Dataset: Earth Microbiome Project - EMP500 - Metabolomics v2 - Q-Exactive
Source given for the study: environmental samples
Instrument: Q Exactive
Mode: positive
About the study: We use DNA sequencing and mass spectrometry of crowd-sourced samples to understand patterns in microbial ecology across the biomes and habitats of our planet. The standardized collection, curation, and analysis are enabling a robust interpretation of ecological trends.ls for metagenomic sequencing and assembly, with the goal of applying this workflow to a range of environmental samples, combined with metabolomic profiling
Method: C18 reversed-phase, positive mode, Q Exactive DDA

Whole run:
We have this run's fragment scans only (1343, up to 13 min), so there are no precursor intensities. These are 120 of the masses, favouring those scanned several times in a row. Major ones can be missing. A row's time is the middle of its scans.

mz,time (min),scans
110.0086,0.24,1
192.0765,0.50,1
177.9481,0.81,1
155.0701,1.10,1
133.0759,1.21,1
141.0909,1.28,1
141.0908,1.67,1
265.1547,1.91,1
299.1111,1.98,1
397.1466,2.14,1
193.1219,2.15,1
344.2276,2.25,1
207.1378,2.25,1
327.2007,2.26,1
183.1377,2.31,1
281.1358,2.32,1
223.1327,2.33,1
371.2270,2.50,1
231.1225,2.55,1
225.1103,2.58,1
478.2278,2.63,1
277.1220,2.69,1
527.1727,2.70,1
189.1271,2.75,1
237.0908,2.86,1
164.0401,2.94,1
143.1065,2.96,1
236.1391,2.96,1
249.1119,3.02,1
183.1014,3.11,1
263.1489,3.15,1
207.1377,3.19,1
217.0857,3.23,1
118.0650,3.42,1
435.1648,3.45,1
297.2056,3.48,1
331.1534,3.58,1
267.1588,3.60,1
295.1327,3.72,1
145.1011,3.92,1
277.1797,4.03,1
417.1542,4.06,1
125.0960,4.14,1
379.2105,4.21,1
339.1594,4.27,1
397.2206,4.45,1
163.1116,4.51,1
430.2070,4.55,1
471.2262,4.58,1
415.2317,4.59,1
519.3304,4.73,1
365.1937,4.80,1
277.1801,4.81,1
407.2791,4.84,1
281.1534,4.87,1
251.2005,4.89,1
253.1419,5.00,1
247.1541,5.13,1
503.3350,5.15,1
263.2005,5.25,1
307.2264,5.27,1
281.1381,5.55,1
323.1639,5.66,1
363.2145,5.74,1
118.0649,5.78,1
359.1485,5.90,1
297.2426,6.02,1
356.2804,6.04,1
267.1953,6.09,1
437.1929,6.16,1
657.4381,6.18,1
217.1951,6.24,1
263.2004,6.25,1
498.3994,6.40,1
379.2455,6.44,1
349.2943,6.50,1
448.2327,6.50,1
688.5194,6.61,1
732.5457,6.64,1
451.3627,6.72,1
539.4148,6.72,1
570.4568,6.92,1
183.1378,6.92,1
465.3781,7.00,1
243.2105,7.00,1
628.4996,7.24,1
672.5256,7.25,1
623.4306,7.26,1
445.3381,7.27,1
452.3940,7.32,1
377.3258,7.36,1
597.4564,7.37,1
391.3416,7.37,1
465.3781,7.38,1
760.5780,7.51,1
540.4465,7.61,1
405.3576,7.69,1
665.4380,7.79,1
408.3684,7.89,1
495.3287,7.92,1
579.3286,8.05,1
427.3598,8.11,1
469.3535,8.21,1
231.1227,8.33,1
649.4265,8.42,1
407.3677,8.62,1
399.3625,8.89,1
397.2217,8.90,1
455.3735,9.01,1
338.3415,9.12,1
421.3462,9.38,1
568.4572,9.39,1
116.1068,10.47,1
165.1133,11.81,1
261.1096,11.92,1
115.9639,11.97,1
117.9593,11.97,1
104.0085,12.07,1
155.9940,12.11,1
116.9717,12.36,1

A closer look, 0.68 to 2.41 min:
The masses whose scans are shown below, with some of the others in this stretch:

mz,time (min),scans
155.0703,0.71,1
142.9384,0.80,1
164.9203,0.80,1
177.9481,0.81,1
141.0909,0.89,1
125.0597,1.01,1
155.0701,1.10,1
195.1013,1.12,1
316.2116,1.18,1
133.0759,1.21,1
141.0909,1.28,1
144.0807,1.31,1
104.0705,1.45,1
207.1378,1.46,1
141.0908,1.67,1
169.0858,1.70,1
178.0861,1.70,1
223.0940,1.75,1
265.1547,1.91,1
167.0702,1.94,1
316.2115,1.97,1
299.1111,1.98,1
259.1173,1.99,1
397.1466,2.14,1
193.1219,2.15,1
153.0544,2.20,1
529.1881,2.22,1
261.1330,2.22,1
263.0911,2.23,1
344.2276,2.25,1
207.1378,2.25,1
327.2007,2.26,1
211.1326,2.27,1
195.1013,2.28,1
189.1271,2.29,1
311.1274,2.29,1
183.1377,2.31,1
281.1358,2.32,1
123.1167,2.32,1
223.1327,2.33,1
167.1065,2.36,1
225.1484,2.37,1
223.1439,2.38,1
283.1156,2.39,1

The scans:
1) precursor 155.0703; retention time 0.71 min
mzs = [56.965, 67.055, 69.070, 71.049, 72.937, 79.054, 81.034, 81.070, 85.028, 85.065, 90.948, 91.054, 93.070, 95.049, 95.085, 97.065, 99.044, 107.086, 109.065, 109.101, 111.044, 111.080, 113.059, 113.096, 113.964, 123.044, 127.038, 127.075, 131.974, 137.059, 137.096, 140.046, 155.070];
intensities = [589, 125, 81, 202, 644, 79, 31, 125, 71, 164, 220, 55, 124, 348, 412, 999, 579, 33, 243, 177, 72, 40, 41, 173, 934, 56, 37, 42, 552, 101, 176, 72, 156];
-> C8H11O3+; most likely C8H10O3 as [M+H]+. No structure assigned.

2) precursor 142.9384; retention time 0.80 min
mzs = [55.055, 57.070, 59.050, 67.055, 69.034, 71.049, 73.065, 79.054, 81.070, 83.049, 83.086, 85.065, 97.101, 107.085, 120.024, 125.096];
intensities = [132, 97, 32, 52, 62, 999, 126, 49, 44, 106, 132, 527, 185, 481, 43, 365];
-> No formula scored well. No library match.

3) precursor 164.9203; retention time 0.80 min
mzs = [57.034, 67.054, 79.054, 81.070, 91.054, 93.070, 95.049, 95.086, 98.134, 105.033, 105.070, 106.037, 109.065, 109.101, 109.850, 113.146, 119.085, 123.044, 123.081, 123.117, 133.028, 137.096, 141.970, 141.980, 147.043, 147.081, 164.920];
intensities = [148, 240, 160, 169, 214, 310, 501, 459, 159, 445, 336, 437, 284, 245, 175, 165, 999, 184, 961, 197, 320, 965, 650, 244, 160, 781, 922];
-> No formula scored well. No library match.

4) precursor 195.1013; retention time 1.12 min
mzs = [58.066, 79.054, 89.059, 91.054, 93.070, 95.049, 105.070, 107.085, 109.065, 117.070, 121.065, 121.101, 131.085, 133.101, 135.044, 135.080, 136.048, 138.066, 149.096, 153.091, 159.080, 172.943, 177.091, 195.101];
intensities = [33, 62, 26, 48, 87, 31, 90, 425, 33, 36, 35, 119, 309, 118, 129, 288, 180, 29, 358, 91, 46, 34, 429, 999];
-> Level 3: related to the [M+H]+ ion of Loliolide, CC1(C)CC(O)CC2(C)OC(=O)C=C12, with -H2 (-2.0157 Da). Likely C11H14O3, observed as [M+H]+. Suggests two fewer hydrogens (one more ring or double bond). The link is tentative.
Peak formulas, by exact mass: 195.101: precursor; 177.091: C11H13O2+ (loss of H2O); 159.080: C11H11O+ (loss of 2 H2O); 149.096: C10H13O+ (loss of CH2O2); 135.080: C9H11O+ (loss of C2H4O2); 135.044: C8H7O2+ (loss of C3H8O); 133.101: C10H13+ (loss of CH2O3); 131.085: C10H11+ (loss of CH2O2 + H2O); 121.065: C8H9O+ (loss of C3H6O2); 117.070: C9H9+ (loss of C2H6O3); 109.065: C7H9O+ (loss of C4H6O2); 107.085: C8H11+ (loss of C3H4O3); 105.070: C8H9+ (loss of C3H6O3); 95.049: C6H7O+; 93.070: C7H9+; 91.054: C7H7+; 79.054: C6H7+

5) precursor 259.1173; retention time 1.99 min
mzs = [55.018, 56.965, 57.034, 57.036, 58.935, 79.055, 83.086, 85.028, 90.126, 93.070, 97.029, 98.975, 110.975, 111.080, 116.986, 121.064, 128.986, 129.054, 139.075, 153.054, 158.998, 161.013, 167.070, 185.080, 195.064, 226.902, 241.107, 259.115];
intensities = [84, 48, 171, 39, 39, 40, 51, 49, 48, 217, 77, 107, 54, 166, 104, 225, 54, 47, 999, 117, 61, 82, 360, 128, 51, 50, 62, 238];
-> C12H19O6+; most likely C12H18O6 as [M+H]+. No structure assigned. Confidence 0.82.
Peak formulas, by exact mass: 259.115: precursor; 241.107: C12H17O5+ (loss of H2O); 195.064: C10H11O4+; 185.080: C9H13O4+ (loss of C3H6O2); 167.070: C9H11O3+ (loss of C3H8O3); 153.054: C8H9O3+; 139.075: C8H11O2+; 129.054: C6H9O3+; 121.064: C8H9O+; 111.080: C7H11O+; 97.029: C5H5O2+; 93.070: C7H9+; 85.028: C4H5O2+; 83.086: C6H11+; 57.034: C3H5O+; 55.018: C3H3O+

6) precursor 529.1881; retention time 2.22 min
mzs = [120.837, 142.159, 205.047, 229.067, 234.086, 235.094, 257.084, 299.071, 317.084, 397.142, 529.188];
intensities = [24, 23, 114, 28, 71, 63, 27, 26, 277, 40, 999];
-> C22H34NaO13+; most likely C22H34O13 as [M+Na]+. No structure assigned. Confidence 0.92.
Peak formulas, by exact mass: 529.188: precursor; 317.084: C11H18NaO9+; 235.094: C11H16NaO4+; 234.086: C11H15NaO4+•; 229.067: C8H14NaO6+; 205.047: C9H10NaO4+

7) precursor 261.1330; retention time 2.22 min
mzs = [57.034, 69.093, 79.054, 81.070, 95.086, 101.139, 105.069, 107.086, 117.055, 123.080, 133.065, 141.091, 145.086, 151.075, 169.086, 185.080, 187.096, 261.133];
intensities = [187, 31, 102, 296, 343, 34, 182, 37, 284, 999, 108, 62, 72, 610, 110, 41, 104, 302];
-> Ion formula C12H21O6+; adduct and structure open. Confidence 0.99.
Peak formulas, by exact mass: 261.133: precursor; 187.096: C9H15O4+ (loss of C3H6O2); 185.080: C9H13O4+ (loss of C3H8O2); 169.086: C9H13O3+ (loss of C3H8O3); 151.075: C9H11O2+; 145.086: C7H13O3+; 141.091: C8H13O2+; 133.065: C9H9O+; 123.080: C8H11O+; 117.055: C5H9O3+; 105.069: C8H9+; 95.086: C7H11+; 81.070: C6H9+; 79.054: C6H7+; 57.034: C3H5O+

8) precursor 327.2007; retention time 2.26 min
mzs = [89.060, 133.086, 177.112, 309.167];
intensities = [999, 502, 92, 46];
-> C14H30O8, seen as [M+H]+; assigned to heptaethylene glycol, OCCOCCOCCOCCOCCOCCOCCO. Confidence 0.97. Likely class: Organooxygen compounds.
Chance of each structure for C14H30O8 [M+H]+: heptaethylene glycol, OCCOCCOCCOCCOCCOCCOCCO 97%; none of these 3%
Peak formulas, by exact mass: 177.112: C8H17O4+ (*CCOCCOCCOCCO); 133.086: C6H13O3+ (*CCOCCOCCO); 89.060: C4H9O2+ (*CCOCCO)

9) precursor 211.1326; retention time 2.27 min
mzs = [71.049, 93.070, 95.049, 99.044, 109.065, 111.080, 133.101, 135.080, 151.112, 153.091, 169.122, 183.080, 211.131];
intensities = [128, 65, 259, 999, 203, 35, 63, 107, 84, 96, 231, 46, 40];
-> Ion formula C12H19O3+; adduct and structure open. Confidence 1.00.
Peak formulas, by exact mass: 211.131: precursor; 169.122: C10H17O2+ (loss of C2H2O); 153.091: C9H13O2+ (loss of C3H6O); 151.112: C10H15O+ (loss of C2H4O2); 135.080: C9H11O+ (loss of C3H8O2); 133.101: C10H13+ (loss of C2H6O3); 109.065: C7H9O+; 99.044: C5H7O2+; 95.049: C6H7O+; 93.070: C7H9+; 71.049: C4H7O+

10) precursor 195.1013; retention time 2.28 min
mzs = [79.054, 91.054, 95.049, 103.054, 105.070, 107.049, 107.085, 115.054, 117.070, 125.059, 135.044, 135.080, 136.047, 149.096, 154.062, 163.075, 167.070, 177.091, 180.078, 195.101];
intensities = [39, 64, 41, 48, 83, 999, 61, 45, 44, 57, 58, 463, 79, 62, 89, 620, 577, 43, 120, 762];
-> Ion formula C11H15O3+; adduct and structure open. Confidence 1.00.
Chance of each structure for C11H14O3 [M+H]+: 2,6-Dimethoxy-4-(1-propenyl)phenol, CC=Cc1cc(OC)c(O)c(OC)c1 16%; none of these 84%
Peak formulas, by exact mass: 195.101: precursor; 180.078: C10H12O3+•; 177.091: C11H13O2+ (loss of H2O); 167.070: C9H11O3+ (loss of C2H4); 163.075: C10H11O2+ (loss of CH4O); 149.096: C10H13O+ (loss of CH2O2); 135.080: C9H11O+ (loss of C2H4O2); 135.044: C8H7O2+ (loss of C3H8O); 125.059: C7H9O2+ (loss of C4H6O); 117.070: C9H9+ (loss of C2H6O3); 115.054: C9H7+; 107.085: C8H11+ (loss of C3H4O3); 107.049: C7H7O+ (loss of C4H8O2); 105.070: C8H9+ (loss of C3H6O3); 103.054: C8H7+ (loss of C3H8O3); 95.049: C6H7O+; 91.054: C7H7+

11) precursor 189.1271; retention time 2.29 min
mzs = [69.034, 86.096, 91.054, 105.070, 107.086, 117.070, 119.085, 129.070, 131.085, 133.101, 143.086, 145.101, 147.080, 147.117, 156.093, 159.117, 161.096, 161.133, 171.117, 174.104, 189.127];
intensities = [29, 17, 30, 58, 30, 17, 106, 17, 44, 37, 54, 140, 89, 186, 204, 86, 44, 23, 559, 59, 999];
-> Ion formula C13H17O+; adduct and structure open. Confidence 1.00.
Peak formulas, by exact mass: 189.127: precursor; 174.104: C12H14O+•; 171.117: C13H15+ (loss of H2O); 161.133: C12H17+ (loss of CO); 161.096: C11H13O+ (loss of C2H4); 159.117: C12H15+ (loss of CH2O); 156.093: C12H12+•; 147.117: C11H15+ (loss of C2H2O); 147.080: C10H11O+ (loss of C3H6); 145.101: C11H13+ (loss of C2H4O); 143.086: C11H11+ (loss of C2H6O); 133.101: C10H13+ (loss of C3H4O); 131.085: C10H11+ (loss of C3H6O); 119.085: C9H11+ (loss of C4H6O); 107.086: C8H11+ (loss of C5H6O); 105.070: C8H9+ (loss of C5H8O); 91.054: C7H7+ (loss of C6H10O); 69.034: C4H5O+

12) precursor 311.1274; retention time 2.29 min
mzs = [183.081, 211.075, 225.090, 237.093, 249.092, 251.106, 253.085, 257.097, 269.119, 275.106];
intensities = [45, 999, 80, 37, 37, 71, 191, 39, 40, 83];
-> Ion formula C19H19O4+; adduct and structure open. Confidence 1.00.
Peak formulas, by exact mass: 275.106: C19H15O2+ (loss of 2 H2O); 253.085: C16H13O3+ (loss of C3H6O); 251.106: C17H15O2+ (loss of C2H4O2); 225.090: C15H13O2+ (loss of C4H6O2); 211.075: C14H11O2+; 183.081: C13H11O+

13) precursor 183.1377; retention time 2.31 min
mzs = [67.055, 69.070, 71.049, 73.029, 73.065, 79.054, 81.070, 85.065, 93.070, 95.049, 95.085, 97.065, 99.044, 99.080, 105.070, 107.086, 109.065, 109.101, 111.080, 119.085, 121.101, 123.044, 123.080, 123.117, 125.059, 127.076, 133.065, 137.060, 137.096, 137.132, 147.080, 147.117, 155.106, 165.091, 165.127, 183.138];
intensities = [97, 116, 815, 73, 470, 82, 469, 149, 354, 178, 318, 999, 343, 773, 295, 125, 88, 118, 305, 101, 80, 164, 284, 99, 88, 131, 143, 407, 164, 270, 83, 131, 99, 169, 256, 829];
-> Ion formula C11H19O2+; adduct and structure open. Confidence 1.00.
Peak formulas, by exact mass: 183.138: precursor; 165.127: C11H17O+ (loss of H2O); 155.106: C9H15O2+ (loss of C2H4); 147.117: C11H15+ (loss of 2 H2O); 137.132: C10H17+ (loss of CH2O2); 137.096: C9H13O+ (loss of C2H6O); 127.076: C7H11O2+ (loss of C4H8); 125.059: C7H9O2+ (loss of C4H10); 123.117: C9H15+ (loss of C2H4O2); 123.080: C8H11O+ (loss of C3H8O); 119.085: C9H11+; 111.080: C7H11O+ (loss of C4H8O); 109.101: C8H13+ (loss of C3H6O2); 109.065: C7H9O+ (loss of C4H10O); 107.086: C8H11+ (loss of C3H8O2); 105.070: C8H9+; 99.080: C6H11O+ (loss of C5H8O); 99.044: C5H7O2+ (loss of C6H12); 97.065: C6H9O+ (loss of C5H10O); 95.085: C7H11+ (loss of C4H8O2); 95.049: C6H7O+ (loss of C5H12O); 93.070: C7H9+ (loss of C4H10O2); 85.065: C5H9O+ (loss of C6H10O); 81.070: C6H9+; 79.054: C6H7+; 73.065: C4H9O+; 73.029: C3H5O2+; 71.049: C4H7O+; 69.070: C5H9+; 67.055: C5H7+

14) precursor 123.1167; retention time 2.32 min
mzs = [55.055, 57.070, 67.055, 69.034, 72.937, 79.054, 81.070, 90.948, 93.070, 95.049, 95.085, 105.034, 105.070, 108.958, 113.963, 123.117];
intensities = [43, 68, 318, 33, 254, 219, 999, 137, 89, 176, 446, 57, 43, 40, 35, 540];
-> Ion formula C9H15+; adduct and structure open. Confidence 1.00.
Peak formulas, by exact mass: 123.117: precursor; 95.085: C7H11+ (loss of C2H4); 93.070: C7H9+ (loss of C2H6); 81.070: C6H9+ (loss of C3H6); 79.054: C6H7+ (loss of C3H8); 67.055: C5H7+ (loss of C4H8); 57.070: C4H9+ (loss of C5H6); 55.055: C4H7+ (loss of C5H8)

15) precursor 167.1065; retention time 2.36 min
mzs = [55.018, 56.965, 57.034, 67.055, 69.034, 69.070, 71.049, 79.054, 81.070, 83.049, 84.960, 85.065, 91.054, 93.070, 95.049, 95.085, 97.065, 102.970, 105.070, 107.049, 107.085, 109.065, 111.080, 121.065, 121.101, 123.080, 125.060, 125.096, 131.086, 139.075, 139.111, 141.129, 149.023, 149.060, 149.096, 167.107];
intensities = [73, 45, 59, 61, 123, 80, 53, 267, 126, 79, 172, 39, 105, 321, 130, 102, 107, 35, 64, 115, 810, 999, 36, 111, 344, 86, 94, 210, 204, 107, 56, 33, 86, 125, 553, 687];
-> Ion formula C10H15O2+; adduct and structure open. Confidence 1.00.
Peak formulas, by exact mass: 167.107: precursor; 149.096: C10H13O+ (loss of H2O); 139.111: C9H15O+ (loss of CO); 139.075: C8H11O2+ (loss of C2H4); 131.086: C10H11+ (loss of 2 H2O); 125.096: C8H13O+ (loss of C2H2O); 125.060: C7H9O2+ (loss of C3H6); 123.080: C8H11O+ (loss of C2H4O); 121.065: C8H9O+ (loss of C2H6O); 109.065: C7H9O+ (loss of C3H6O); 107.085: C8H11+ (loss of C2H4O2); 107.049: C7H7O+ (loss of C3H8O); 105.070: C8H9+ (loss of C2H6O2); 97.065: C6H9O+ (loss of C4H6O); 95.085: C7H11+ (loss of C3H4O2); 95.049: C6H7O+ (loss of C4H8O); 93.070: C7H9+ (loss of C3H6O2); 91.054: C7H7+ (loss of C3H8O2); 83.049: C5H7O+ (loss of C5H8O); 81.070: C6H9+ (loss of C4H6O2); 79.054: C6H7+ (loss of C4H8O2); 71.049: C4H7O+ (loss of C6H8O); 69.070: C5H9+ (loss of C5H6O2); 69.034: C4H5O+ (loss of C6H10O); 67.055: C5H7+; 57.034: C3H5O+; 55.018: C3H3O+

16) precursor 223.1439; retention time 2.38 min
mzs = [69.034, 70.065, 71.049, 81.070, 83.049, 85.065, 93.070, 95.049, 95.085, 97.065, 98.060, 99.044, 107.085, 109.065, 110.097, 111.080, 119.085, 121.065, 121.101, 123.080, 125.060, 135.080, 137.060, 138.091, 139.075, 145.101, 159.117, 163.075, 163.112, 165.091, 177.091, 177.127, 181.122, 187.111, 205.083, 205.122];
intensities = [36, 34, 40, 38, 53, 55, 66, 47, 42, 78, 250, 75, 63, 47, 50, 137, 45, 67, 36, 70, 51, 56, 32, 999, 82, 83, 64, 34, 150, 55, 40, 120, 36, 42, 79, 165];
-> Ion formula C12H19N2O2+; adduct and structure open. Confidence 0.93.
Peak formulas, by exact mass: 165.091: C10H13O2+ (loss of C2H6N2); 163.112: C11H15O+ (loss of CH4N2O); 145.101: C11H13+ (loss of CH6N2O2); 139.075: C8H11O2+ (loss of C4H8N2); 138.091: C8H12NO+ (loss of C4H7NO); 135.080: C9H11O+ (loss of C3H8N2O); 125.060: C7H9O2+ (loss of C5H10N2); 123.080: C8H11O+; 121.065: C8H9O+; 119.085: C9H11+; 111.080: C7H11O+; 110.097: C7H12N+; 109.065: C7H9O+; 107.085: C8H11+; 99.044: C5H7O2+; 98.060: C5H8NO+; 97.065: C6H9O+; 95.085: C7H11+; 95.049: C6H7O+; 93.070: C7H9+; 85.065: C5H9O+; 83.049: C5H7O+; 71.049: C4H7O+

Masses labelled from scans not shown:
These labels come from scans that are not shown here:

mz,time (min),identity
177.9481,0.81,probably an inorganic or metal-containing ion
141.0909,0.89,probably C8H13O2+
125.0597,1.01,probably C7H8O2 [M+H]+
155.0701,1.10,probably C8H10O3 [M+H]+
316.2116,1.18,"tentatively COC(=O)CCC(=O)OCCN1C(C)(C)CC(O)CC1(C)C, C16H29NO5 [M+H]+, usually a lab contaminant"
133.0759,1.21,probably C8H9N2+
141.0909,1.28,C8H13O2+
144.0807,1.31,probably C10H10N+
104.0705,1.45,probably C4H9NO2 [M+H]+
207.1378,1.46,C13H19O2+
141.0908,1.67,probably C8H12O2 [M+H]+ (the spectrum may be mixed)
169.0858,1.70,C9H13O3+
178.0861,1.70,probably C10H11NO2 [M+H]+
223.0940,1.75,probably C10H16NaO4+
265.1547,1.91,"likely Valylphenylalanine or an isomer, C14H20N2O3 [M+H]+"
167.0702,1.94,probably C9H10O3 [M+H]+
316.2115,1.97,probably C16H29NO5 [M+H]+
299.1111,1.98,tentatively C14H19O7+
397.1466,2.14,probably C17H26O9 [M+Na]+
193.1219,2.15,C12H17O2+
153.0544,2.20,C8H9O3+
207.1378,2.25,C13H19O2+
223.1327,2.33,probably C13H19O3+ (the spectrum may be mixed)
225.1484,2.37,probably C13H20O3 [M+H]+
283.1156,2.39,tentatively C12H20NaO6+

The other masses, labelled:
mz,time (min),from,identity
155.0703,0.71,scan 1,probably C8H10O3 [M+H]+
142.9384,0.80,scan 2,no label
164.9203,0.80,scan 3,no label
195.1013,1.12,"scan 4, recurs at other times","probably C11H14O3 [M+H]+ (perhaps background, or a peak's tail)"
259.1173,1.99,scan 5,probably C12H18O6 [M+H]+
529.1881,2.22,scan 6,probably C22H34O13 [M+Na]+
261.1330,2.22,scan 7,C12H21O6+
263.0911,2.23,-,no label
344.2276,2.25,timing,"probably [M+NH4]+ of the molecule that gives 327.2007 (heptaethylene glycol), usually a lab contaminant"
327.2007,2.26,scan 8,"heptaethylene glycol, C14H30O8 [M+H]+, usually a lab contaminant"
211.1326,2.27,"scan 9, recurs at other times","C12H19O3+ (perhaps background, or a peak's tail)"
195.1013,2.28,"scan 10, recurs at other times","C11H15O3+ (perhaps background, or a peak's tail)"
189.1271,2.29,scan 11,C13H17O+
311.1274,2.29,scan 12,C19H19O4+
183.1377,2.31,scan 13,C11H19O2+
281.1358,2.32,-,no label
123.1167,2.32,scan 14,C9H15+
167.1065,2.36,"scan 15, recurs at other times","C10H15O2+ (perhaps background, or a peak's tail)"
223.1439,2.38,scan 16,C12H19N2O2+

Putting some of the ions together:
- At 2.26 min, 2 masses probably come from one molecule, heptaethylene glycol (C14H30O8), usually a lab contaminant: 327.2007 [M+H]+ and 344.2276 [M+NH4]+.